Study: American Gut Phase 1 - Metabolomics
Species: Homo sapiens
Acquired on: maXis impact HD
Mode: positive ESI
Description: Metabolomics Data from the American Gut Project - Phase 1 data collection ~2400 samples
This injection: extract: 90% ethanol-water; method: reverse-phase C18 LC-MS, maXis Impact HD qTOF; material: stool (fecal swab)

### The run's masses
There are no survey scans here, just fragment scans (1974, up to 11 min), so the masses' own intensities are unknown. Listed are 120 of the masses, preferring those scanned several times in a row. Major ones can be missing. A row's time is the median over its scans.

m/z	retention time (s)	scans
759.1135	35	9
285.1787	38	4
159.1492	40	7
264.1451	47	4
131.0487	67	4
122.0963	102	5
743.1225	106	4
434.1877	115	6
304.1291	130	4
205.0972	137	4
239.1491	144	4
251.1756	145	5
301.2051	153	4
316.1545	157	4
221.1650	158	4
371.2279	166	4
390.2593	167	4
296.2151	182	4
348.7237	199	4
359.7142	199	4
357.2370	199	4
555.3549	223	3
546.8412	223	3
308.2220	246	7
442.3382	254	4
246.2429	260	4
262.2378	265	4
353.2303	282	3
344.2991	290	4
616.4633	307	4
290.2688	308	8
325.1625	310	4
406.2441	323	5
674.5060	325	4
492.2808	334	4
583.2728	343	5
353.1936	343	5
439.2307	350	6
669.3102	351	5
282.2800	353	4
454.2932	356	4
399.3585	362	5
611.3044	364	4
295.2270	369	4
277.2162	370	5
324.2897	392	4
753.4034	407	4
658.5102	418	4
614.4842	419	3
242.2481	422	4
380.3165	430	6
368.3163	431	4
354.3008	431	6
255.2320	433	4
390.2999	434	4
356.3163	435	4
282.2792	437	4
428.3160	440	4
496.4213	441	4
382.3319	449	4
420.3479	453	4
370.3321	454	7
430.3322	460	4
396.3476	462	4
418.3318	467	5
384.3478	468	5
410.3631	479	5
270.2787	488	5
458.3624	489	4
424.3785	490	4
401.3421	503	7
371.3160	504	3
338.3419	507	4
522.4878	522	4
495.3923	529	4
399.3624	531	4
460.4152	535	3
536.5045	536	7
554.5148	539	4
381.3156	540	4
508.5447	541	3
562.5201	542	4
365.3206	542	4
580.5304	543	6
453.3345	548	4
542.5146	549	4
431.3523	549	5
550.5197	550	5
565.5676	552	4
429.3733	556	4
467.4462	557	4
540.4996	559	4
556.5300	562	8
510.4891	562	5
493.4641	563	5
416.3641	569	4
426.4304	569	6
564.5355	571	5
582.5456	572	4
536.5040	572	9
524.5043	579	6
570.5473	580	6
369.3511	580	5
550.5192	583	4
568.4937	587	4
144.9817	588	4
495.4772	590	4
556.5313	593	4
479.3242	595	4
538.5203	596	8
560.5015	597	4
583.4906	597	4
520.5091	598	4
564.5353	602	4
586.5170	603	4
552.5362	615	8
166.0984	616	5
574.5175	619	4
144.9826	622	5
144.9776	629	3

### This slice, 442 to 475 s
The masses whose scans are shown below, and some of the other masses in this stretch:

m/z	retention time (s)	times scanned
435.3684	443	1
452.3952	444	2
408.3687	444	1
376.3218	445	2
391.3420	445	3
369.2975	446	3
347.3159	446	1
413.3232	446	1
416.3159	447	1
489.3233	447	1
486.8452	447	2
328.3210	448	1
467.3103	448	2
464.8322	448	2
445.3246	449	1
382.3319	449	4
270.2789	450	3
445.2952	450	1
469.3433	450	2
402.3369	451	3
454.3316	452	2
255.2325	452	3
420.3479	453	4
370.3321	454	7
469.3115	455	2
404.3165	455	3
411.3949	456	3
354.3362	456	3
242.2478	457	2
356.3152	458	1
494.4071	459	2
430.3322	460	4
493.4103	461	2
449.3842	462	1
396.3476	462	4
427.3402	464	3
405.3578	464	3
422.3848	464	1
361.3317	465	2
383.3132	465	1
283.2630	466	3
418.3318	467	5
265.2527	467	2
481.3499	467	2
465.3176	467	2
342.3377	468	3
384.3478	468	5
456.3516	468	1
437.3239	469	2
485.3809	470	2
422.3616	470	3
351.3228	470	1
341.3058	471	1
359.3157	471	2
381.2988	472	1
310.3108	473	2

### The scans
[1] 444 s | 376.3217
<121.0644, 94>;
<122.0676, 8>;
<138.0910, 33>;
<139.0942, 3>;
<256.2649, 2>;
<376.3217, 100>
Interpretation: [M+H]+ of C24H41NO2; probably N-[2-(4-hydroxyphenyl)ethyl]hexadecanamide, CCCCCCCCCCCCCCCC(=O)NCCc1ccc(O)cc1 or a near isomer. Likely class: Phenols.
Possible structures for C24H41NO2 [M+H]+ (probability): N-[2-(4-hydroxyphenyl)ethyl]hexadecanamide, CCCCCCCCCCCCCCCC(=O)NCCc1ccc(O)cc1 0.48 | other 0.52
Fragment ions: 376.3217 = C24H42NO2+ precursor | 138.0910 = C8H12NO+ | 121.0644 = C8H9O+

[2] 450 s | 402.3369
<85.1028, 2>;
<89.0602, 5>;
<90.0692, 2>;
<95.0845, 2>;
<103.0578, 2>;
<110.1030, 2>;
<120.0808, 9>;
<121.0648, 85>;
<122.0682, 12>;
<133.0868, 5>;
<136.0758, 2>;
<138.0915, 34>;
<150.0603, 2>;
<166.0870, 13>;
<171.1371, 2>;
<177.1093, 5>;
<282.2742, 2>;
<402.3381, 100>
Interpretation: Ion C26H44NO2+, likely [M+H]+ of C26H43NO2; structure open. This scan alone may not settle the call.
Fragment ions: 402.3381 = C26H44NO2+ precursor | 166.0870 = C9H12NO2+ | 138.0915 = C8H12NO+ | 121.0648 = C8H9O+ | 120.0808 = C8H10N+

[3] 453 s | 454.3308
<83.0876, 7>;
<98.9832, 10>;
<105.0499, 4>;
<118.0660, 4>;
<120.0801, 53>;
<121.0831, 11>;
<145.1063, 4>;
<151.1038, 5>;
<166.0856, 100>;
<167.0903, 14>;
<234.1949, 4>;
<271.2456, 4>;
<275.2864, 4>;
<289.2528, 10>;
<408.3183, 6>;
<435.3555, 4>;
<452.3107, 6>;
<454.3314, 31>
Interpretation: Ion C29H44NO3+, likely [M+H]+ of C29H43NO3; structure open. Likely class: Carboxylic acids and derivatives.
Fragment ions: 454.3314 = C29H44NO3+ precursor | 289.2528 = C20H33O+ | 166.0856 = C9H12NO2+ | 120.0801 = C8H10N+

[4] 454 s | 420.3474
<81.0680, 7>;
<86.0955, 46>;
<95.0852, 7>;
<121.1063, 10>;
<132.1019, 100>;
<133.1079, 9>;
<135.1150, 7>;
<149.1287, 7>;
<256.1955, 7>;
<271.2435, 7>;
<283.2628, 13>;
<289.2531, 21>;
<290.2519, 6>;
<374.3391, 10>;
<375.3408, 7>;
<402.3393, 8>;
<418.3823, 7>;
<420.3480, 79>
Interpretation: Ion C26H46NO3+, likely [M+H]+ of C26H45NO3; structure open.
Fragment ions: 420.3480 = C26H46NO3+ precursor | 289.2531 = C20H33O+ | 283.2628 = C18H35O2+ | 132.1019 = C6H14NO2+ | 95.0852 = C7H11+ | 86.0955 = C5H12N+

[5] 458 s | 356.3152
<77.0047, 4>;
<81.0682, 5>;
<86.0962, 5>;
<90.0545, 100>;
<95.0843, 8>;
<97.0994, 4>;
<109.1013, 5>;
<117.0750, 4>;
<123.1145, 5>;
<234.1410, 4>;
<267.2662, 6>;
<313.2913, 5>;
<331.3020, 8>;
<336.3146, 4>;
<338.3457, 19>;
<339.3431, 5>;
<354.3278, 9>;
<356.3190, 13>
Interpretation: Tentatively N-Stearoyl alanine, CCCCCCCCCCCCCCCCCC(=O)NC(C)C(=O)O or a related isomer (C21H41NO3, [M+H]+). Likely class: Carboxylic acids and derivatives.
Possible structures for C21H41NO3 [M+H]+ (probability): N-Stearoyl alanine, CCCCCCCCCCCCCCCCCC(=O)NC(C)C(=O)O 0.45 | 2-[methyl(octadecanoyl)amino]acetic acid, CCCCCCCCCCCCCCCCCC(=O)N(C)CC(=O)O 0.06 | other 0.49
Fragment ions: 356.3190 = C21H42NO3+ precursor | 109.1013 = C8H13+ | 90.0545 = C3H8NO2+ | 86.0962 = C5H12N+

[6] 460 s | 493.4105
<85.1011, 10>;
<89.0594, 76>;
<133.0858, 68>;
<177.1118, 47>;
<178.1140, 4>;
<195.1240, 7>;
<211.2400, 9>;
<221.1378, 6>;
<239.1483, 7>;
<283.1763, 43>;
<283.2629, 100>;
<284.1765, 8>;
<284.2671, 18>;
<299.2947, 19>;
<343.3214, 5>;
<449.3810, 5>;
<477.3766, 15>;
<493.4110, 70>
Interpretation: Ion C27H57O7+, likely [M+H]+ of C27H56O7; structure open. Likely class: Organooxygen compounds.
Possible structures for C27H56O7 [M+H]+ (probability): CCCCCCCCCCCCCCCOCCOCCOCCOCCOCCOCCO 0.45 | other 0.55
Fragment ions: 493.4110 = C27H57O7+ precursor | 477.3766 = C26H53O7+ | 449.3810 = C25H53O6+ | 343.3214 = C21H43O3+ | 299.2947 = C19H39O2+ | 239.1483 = C10H23O6+ | 85.1011 = C6H13+

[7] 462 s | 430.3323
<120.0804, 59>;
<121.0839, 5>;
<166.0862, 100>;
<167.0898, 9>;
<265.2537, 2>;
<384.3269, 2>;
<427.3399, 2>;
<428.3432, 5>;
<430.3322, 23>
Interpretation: Tentatively the lipid FA 18:1 amide of phenylalanine (C27H43NO3, [M+H]+).
Fragment ions: 430.3322 = C27H44NO3+ precursor | 166.0862 = C9H12NO2+ | 120.0804 = C8H10N+

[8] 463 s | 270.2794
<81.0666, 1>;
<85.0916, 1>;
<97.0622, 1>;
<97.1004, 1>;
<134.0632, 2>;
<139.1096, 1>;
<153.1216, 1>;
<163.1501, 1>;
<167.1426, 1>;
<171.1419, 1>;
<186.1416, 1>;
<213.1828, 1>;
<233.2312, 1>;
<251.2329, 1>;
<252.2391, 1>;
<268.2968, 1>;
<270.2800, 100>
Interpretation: Best ion formula, uncertain: C17H36NO+. This scan alone may not settle the call.

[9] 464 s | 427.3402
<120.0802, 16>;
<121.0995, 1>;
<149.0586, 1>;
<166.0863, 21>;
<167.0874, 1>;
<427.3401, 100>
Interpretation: Small ions: 166.0863 C9H12NO2+, 120.0802 C8H10N+. Commonly read as 120.0802 (phenylalanine immonium), though other structures fit.

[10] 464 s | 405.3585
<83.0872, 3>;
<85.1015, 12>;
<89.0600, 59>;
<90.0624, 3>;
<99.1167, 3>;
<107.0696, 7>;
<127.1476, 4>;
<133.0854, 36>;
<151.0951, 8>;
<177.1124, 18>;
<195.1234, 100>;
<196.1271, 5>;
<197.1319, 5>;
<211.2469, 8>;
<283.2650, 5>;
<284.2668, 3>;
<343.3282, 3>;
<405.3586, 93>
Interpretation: Tentatively 2-[2-[2-(2-pentadecoxyethoxy)ethoxy]ethoxy]ethanol, CCCCCCCCCCCCCCCOCCOCCOCCOCCO or a related isomer (C23H48O5, [M+H]+). Likely class: Organooxygen compounds.
Fragment ions: 405.3586 = C23H49O5+ precursor | 195.1234 = C8H19O5+ | 107.0696 = C4H11O3+ | 85.1015 = C6H13+

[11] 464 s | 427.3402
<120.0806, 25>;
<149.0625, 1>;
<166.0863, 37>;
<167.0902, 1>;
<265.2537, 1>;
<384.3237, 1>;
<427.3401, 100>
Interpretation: Appears at about the same time as scan 10, and the two masses fit one molecule, C23H48O5, as [M+H]+ there and [M+Na]+ here. Going by this scan only: Small ions: 166.0863 C9H12NO2+, 120.0806 C8H10N+. Commonly read as 120.0806 (phenylalanine immonium), though other structures fit.

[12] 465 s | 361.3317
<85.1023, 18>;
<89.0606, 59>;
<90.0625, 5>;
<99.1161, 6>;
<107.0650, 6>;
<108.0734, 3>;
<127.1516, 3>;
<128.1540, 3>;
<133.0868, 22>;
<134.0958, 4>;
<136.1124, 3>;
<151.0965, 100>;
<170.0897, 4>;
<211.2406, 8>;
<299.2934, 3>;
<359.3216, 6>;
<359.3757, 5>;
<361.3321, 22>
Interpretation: Ion C21H45O4+, likely [M+H]+ of C21H44O4; structure open. This scan alone may not settle the call.
Possible structures for C21H44O4 [M+H]+ (probability): 2-[2-(2-pentadecoxyethoxy)ethoxy]ethanol, CCCCCCCCCCCCCCCOCCOCCOCCO 0.35 | 2-[2-[2-(2-methyltetradecan-3-yloxy)ethoxy]ethoxy]ethanol, CCCCCCCCCCCC(OCCOCCOCCO)C(C)C 0.03 | other 0.62
Fragment ions: 361.3321 = C21H45O4+ precursor | 151.0965 = C6H15O4+ | 99.1161 = C7H15+

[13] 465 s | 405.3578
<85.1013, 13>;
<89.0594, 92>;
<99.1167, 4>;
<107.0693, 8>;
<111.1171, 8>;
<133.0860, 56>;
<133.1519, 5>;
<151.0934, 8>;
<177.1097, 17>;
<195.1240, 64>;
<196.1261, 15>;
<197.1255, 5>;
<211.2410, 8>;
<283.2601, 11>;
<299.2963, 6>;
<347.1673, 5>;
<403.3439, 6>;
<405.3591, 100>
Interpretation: Best ion formula, uncertain: C23H49O5+. This ion alone may not settle the call.
Fragment ions: 405.3591 = C23H49O5+ precursor | 211.2410 = C15H31+ | 111.1171 = C8H15+ | 107.0693 = C4H11O3+ | 99.1167 = C7H15+ | 85.1013 = C6H13+

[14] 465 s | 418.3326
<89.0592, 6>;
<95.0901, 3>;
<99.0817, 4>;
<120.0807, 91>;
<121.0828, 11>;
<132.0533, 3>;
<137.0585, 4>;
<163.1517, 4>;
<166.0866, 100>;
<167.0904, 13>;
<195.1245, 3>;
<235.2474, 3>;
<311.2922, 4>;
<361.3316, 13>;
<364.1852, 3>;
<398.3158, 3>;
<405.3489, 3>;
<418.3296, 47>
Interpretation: Tentatively Phe-C17:0, CCCCCCCCCCCCCCCCC(=O)NC(Cc1ccccc1)C(=O)O or a related isomer (C26H43NO3, [M+H]+). The candidate was generated in silico. Likely class: Carboxylic acids and derivatives.
Fragment ions: 418.3296 = C26H44NO3+ precursor | 166.0866 = C9H12NO2+ | 120.0807 = C8H10N+

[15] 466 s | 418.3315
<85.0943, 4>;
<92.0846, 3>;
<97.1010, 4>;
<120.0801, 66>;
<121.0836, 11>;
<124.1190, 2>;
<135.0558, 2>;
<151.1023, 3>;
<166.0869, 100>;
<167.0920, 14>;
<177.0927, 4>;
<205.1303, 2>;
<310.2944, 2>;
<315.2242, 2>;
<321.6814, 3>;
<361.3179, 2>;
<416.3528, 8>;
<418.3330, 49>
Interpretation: Best ion formula, uncertain: C26H44NO3+. This scan alone may not settle the call.
Possible structures for C26H43NO3 [M+H]+ (probability): N-[(4-hydroxy-3-methoxyphenyl)methyl]octadec-10-enamide, CCCCCCCC=CCCCCCCCCC(=O)NCc1ccc(O)c(OC)c1 0.10 | N-[(4-hydroxy-3-methoxyphenyl)methyl]octadec-11-enamide, CCCCCCC=CCCCCCCCCCC(=O)NCc1ccc(O)c(OC)c1 0.08 | N-[(4-hydroxy-3-methoxyphenyl)methyl]octadec-6-enamide, CCCCCCCCCCCC=CCCCCC(=O)NCc1ccc(O)c(OC)c1 0.08 | other 0.74
Fragment ions: 418.3330 = C26H44NO3+ precursor | 166.0869 = C9H12NO2+ | 120.0801 = C8H10N+

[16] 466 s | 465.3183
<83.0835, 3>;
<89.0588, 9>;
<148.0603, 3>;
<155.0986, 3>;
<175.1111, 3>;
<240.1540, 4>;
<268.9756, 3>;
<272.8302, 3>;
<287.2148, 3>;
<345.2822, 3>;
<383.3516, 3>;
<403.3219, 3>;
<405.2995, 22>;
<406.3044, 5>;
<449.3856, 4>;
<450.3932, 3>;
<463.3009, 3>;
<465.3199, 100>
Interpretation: Best ion formula, uncertain: C25H46NaO6+.

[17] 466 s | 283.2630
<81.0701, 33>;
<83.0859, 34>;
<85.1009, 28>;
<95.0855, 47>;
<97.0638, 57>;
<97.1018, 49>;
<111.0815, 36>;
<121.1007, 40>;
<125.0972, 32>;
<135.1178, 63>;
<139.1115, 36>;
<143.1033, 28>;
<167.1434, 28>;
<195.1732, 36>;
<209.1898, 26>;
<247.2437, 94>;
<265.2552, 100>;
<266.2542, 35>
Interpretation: Composition C18H35O2+; not identified further.

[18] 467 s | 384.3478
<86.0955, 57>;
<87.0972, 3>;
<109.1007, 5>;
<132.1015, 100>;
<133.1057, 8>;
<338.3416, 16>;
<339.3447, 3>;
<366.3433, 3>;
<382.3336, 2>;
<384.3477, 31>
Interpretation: [M+H]+ of C23H45NO3; probably N-Stearoyl valine, CCCCCCCCCCCCCCCCCC(=O)NC(C(=O)O)C(C)C or a near isomer. Likely class: Carboxylic acids and derivatives. This scan alone may not settle the call.
Possible structures for C23H45NO3 [M+H]+ (probability): N-Stearoyl valine, CCCCCCCCCCCCCCCCCC(=O)NC(C(=O)O)C(C)C 0.17 | other 0.83
Fragment ions: 384.3477 = C23H46NO3+ precursor | 338.3416 = C22H44NO+ | 132.1015 = C6H14NO2+ | 109.1007 = C8H13+ | 86.0955 = C5H12N+

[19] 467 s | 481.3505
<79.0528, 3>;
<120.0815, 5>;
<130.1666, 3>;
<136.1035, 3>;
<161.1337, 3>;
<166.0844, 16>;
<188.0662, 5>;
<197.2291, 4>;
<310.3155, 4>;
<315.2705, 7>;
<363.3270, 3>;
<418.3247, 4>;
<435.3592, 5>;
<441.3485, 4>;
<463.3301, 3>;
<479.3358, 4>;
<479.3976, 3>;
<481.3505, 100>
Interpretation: Unassigned.

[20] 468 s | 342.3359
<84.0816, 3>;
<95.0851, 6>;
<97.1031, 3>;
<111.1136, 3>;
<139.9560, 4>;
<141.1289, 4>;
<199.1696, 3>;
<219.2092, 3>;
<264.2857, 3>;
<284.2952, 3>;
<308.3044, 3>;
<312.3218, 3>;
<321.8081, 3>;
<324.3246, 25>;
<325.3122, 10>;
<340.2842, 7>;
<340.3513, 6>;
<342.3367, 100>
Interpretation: Ion C21H44NO2+, likely [M+H]+ of C21H43NO2; structure open.

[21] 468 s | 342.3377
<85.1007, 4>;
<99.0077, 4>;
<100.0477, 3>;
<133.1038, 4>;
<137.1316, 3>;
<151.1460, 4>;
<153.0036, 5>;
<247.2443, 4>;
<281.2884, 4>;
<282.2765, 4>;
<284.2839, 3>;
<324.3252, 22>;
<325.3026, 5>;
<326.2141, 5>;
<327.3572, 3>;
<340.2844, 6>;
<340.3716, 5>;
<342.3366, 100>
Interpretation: Best ion formula, uncertain: C21H44NO2+.

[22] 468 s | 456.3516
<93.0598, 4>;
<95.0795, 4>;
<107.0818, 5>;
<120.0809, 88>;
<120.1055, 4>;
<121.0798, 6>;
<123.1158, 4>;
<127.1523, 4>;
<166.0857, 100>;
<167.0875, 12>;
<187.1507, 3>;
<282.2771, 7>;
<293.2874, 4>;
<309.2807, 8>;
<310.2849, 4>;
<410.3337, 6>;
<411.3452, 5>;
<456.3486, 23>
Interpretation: Formula candidates: C26H50NO3S+, score 0.17. Small ions: 120.0809 C8H10N+, 107.0818 C3H11N2O2+. Commonly read as 120.0809 (phenylalanine immonium), though other structures fit.

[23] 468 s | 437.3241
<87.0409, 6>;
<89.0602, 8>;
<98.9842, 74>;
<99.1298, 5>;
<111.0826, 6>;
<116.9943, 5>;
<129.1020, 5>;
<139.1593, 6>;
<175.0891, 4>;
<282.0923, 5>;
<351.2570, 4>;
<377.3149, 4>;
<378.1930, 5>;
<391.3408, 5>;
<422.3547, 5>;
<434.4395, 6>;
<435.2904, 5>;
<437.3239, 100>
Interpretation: Best ion formula, uncertain: C24H46NaO5+. This ion alone may not settle the call.

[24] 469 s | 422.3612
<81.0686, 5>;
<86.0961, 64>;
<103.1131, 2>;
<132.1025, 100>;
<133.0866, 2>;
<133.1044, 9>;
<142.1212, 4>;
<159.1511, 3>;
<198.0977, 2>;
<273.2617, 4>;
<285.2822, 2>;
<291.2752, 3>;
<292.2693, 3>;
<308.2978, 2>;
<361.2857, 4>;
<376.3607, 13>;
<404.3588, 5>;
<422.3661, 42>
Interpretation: Best ion formula, uncertain: C26H48NO3+. This scan alone may not settle the call.
Fragment ions: 422.3661 = C26H48NO3+ precursor | 132.1025 = C6H14NO2+ | 86.0961 = C5H12N+

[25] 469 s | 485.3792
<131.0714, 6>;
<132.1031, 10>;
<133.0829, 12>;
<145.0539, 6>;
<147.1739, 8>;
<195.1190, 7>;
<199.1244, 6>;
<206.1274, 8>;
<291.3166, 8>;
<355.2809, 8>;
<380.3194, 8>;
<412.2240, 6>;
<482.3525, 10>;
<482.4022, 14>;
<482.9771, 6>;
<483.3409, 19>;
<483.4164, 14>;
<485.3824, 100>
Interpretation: Not annotated.

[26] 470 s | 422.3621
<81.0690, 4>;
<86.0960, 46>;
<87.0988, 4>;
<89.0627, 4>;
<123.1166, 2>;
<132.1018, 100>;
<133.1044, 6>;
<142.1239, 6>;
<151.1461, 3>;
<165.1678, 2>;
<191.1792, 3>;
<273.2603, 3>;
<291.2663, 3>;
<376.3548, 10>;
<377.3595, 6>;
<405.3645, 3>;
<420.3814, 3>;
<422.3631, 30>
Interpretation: Ion C26H48NO3+, likely [M+H]+ of C26H47NO3; structure open. Likely class: Carboxylic acids and derivatives. This scan alone may not settle the call.
Fragment ions: 422.3631 = C26H48NO3+ precursor | 132.1018 = C6H14NO2+ | 86.0960 = C5H12N+ | 81.0690 = C6H9+

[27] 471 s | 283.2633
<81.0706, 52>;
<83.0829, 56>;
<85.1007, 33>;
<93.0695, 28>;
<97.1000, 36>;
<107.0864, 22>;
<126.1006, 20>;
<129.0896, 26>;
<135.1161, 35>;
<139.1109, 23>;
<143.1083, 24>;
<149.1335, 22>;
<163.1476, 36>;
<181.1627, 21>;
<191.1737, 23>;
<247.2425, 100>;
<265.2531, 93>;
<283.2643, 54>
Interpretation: Composition C18H35O2+; not identified further.

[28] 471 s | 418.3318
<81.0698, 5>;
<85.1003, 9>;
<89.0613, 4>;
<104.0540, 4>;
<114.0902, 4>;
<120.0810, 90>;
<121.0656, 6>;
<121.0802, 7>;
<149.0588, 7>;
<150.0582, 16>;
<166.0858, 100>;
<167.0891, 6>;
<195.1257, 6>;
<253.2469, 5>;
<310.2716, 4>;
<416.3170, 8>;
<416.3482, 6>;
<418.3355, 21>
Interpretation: Tentatively Phe-C17:0, CCCCCCCCCCCCCCCCC(=O)NC(Cc1ccccc1)C(=O)O or a related isomer (C26H43NO3, [M+H]+). The candidate was generated in silico. Likely class: Carboxylic acids and derivatives.
Fragment ions: 418.3355 = C26H44NO3+ precursor | 166.0858 = C9H12NO2+ | 149.0588 = C9H9O2+ | 121.0656 = C8H9O+ | 120.0810 = C8H10N+ | 114.0902 = C6H12NO+ | 85.1003 = C6H13+ | 81.0698 = C6H9+

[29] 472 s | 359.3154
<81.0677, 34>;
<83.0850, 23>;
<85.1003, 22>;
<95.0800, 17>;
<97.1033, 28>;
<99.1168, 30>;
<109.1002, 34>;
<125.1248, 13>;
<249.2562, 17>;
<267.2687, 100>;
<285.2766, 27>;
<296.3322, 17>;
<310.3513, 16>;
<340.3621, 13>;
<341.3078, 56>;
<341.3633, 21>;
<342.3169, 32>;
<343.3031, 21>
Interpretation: Tentatively the lipid MG 18:0 (C21H42O4, [M+H]+).

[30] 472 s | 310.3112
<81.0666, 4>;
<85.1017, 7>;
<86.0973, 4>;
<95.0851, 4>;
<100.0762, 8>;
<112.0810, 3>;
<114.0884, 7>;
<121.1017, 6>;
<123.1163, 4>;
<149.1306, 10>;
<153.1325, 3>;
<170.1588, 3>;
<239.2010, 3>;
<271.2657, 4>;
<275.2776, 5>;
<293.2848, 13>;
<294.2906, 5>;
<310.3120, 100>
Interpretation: Precursor loses NH3 to 293.2848. Small ions: 123.1163 C9H15+, 100.0762 C5H10NO+, 95.0851 C7H11+, 85.1017 C6H13+.

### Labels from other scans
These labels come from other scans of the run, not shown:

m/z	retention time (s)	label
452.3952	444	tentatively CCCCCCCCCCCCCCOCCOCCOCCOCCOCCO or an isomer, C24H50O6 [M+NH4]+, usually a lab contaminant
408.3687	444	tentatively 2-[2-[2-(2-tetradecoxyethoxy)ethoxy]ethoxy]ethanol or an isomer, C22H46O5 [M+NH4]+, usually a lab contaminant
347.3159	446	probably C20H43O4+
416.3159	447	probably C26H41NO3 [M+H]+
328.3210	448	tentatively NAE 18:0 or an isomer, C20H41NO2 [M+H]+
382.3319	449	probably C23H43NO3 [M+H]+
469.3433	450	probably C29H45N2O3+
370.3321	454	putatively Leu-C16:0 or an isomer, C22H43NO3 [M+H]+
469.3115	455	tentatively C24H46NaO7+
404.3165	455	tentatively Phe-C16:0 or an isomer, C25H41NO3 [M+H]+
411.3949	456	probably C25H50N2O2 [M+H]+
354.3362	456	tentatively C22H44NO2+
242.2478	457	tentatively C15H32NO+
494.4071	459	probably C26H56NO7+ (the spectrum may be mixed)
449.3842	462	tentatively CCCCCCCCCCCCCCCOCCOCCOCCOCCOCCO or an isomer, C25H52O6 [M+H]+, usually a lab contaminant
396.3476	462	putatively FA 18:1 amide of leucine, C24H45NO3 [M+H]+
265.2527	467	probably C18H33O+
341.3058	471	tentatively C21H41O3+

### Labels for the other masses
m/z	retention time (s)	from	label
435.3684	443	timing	probably [M+H]+ of the molecule that gives 452.3952 (tentatively CCCCCCCCCCCCCCOCCOCCOCCOCCOCCO or an isomer), usually a lab contaminant
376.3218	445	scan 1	likely N-[2-(4-hydroxyphenyl)ethyl]hexadecanamide or an isomer, C24H41NO2 [M+H]+
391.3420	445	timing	probably [M+H]+ of the molecule that gives 408.3687 (C22H46O5), usually a lab contaminant
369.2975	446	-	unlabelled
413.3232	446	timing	probably [M+Na]+ of the molecule that gives 408.3687 (C22H46O5), usually a lab contaminant
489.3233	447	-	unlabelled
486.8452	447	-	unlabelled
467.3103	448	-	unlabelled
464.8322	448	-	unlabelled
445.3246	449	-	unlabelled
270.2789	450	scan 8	tentatively C17H36NO+
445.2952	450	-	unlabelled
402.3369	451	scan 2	probably C26H43NO2 [M+H]+
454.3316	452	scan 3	probably C29H43NO3 [M+H]+
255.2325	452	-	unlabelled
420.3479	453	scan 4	probably C26H45NO3 [M+H]+
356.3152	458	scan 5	tentatively N-Stearoyl alanine or an isomer, C21H41NO3 [M+H]+
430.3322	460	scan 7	tentatively FA 18:1 amide of phenylalanine, C27H43NO3 [M+H]+
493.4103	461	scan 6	probably C27H56O7 [M+H]+
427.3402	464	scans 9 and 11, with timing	probably [M+Na]+ of the molecule that gives 405.3578 (C23H48O5), usually a lab contaminant
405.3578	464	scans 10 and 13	tentatively 2-[2-[2-(2-pentadecoxyethoxy)ethoxy]ethoxy]ethanol or an isomer, C23H48O5 [M+H]+, usually a lab contaminant
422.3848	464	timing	probably [M+NH4]+ of the molecule that gives 405.3578 (C23H48O5), usually a lab contaminant
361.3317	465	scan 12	probably C21H44O4 [M+H]+
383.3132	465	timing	probably [M+Na]+ of the molecule that gives 361.3317 (C21H44O4)
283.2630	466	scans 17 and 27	probably C18H35O2+
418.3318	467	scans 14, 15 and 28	tentatively Phe-C17:0 or an isomer, C26H43NO3 [M+H]+
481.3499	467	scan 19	unlabelled
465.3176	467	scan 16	tentatively C25H46NaO6+
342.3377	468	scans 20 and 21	probably C21H43NO2 [M+H]+
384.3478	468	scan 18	likely N-Stearoyl valine or an isomer, C23H45NO3 [M+H]+
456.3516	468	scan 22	unlabelled
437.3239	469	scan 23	tentatively C24H46NaO5+
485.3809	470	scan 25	unlabelled
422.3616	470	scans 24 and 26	probably C26H47NO3 [M+H]+
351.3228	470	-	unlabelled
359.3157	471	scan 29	tentatively MG 18:0, C21H42O4 [M+H]+
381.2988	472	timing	probably [M+Na]+ of the molecule that gives 359.3157 (tentatively MG 18:0)
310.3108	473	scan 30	unlabelled

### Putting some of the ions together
- At 444 s, 2 masses probably come from one molecule, tentatively CCCCCCCCCCCCCCOCCOCCOCCOCCOCCO or an isomer (C24H50O6), usually a lab contaminant: 452.3952 [M+NH4]+ and 435.3684 [M+H]+.
- At 444 s, 3 masses probably come from one molecule, tentatively 2-[2-[2-(2-tetradecoxyethoxy)ethoxy]ethoxy]ethanol or an isomer (C22H46O5), usually a lab contaminant: 408.3687 [M+NH4]+, 391.3420 [M+H]+ and 413.3232 [M+Na]+.
- At 464 s, 3 masses probably come from one molecule, tentatively 2-[2-[2-(2-pentadecoxyethoxy)ethoxy]ethoxy]ethanol or an isomer (C23H48O5), usually a lab contaminant: 405.3578 [M+H]+, 427.3402 [M+Na]+ and 422.3848 [M+NH4]+.
- At 465 s, 2 masses probably come from one molecule, C21H44O4: 361.3317 [M+H]+ and 383.3132 [M+Na]+.
- At 471 s, 2 masses probably come from one molecule, tentatively MG 18:0 (C21H42O4): 359.3157 [M+H]+ and 381.2988 [M+Na]+.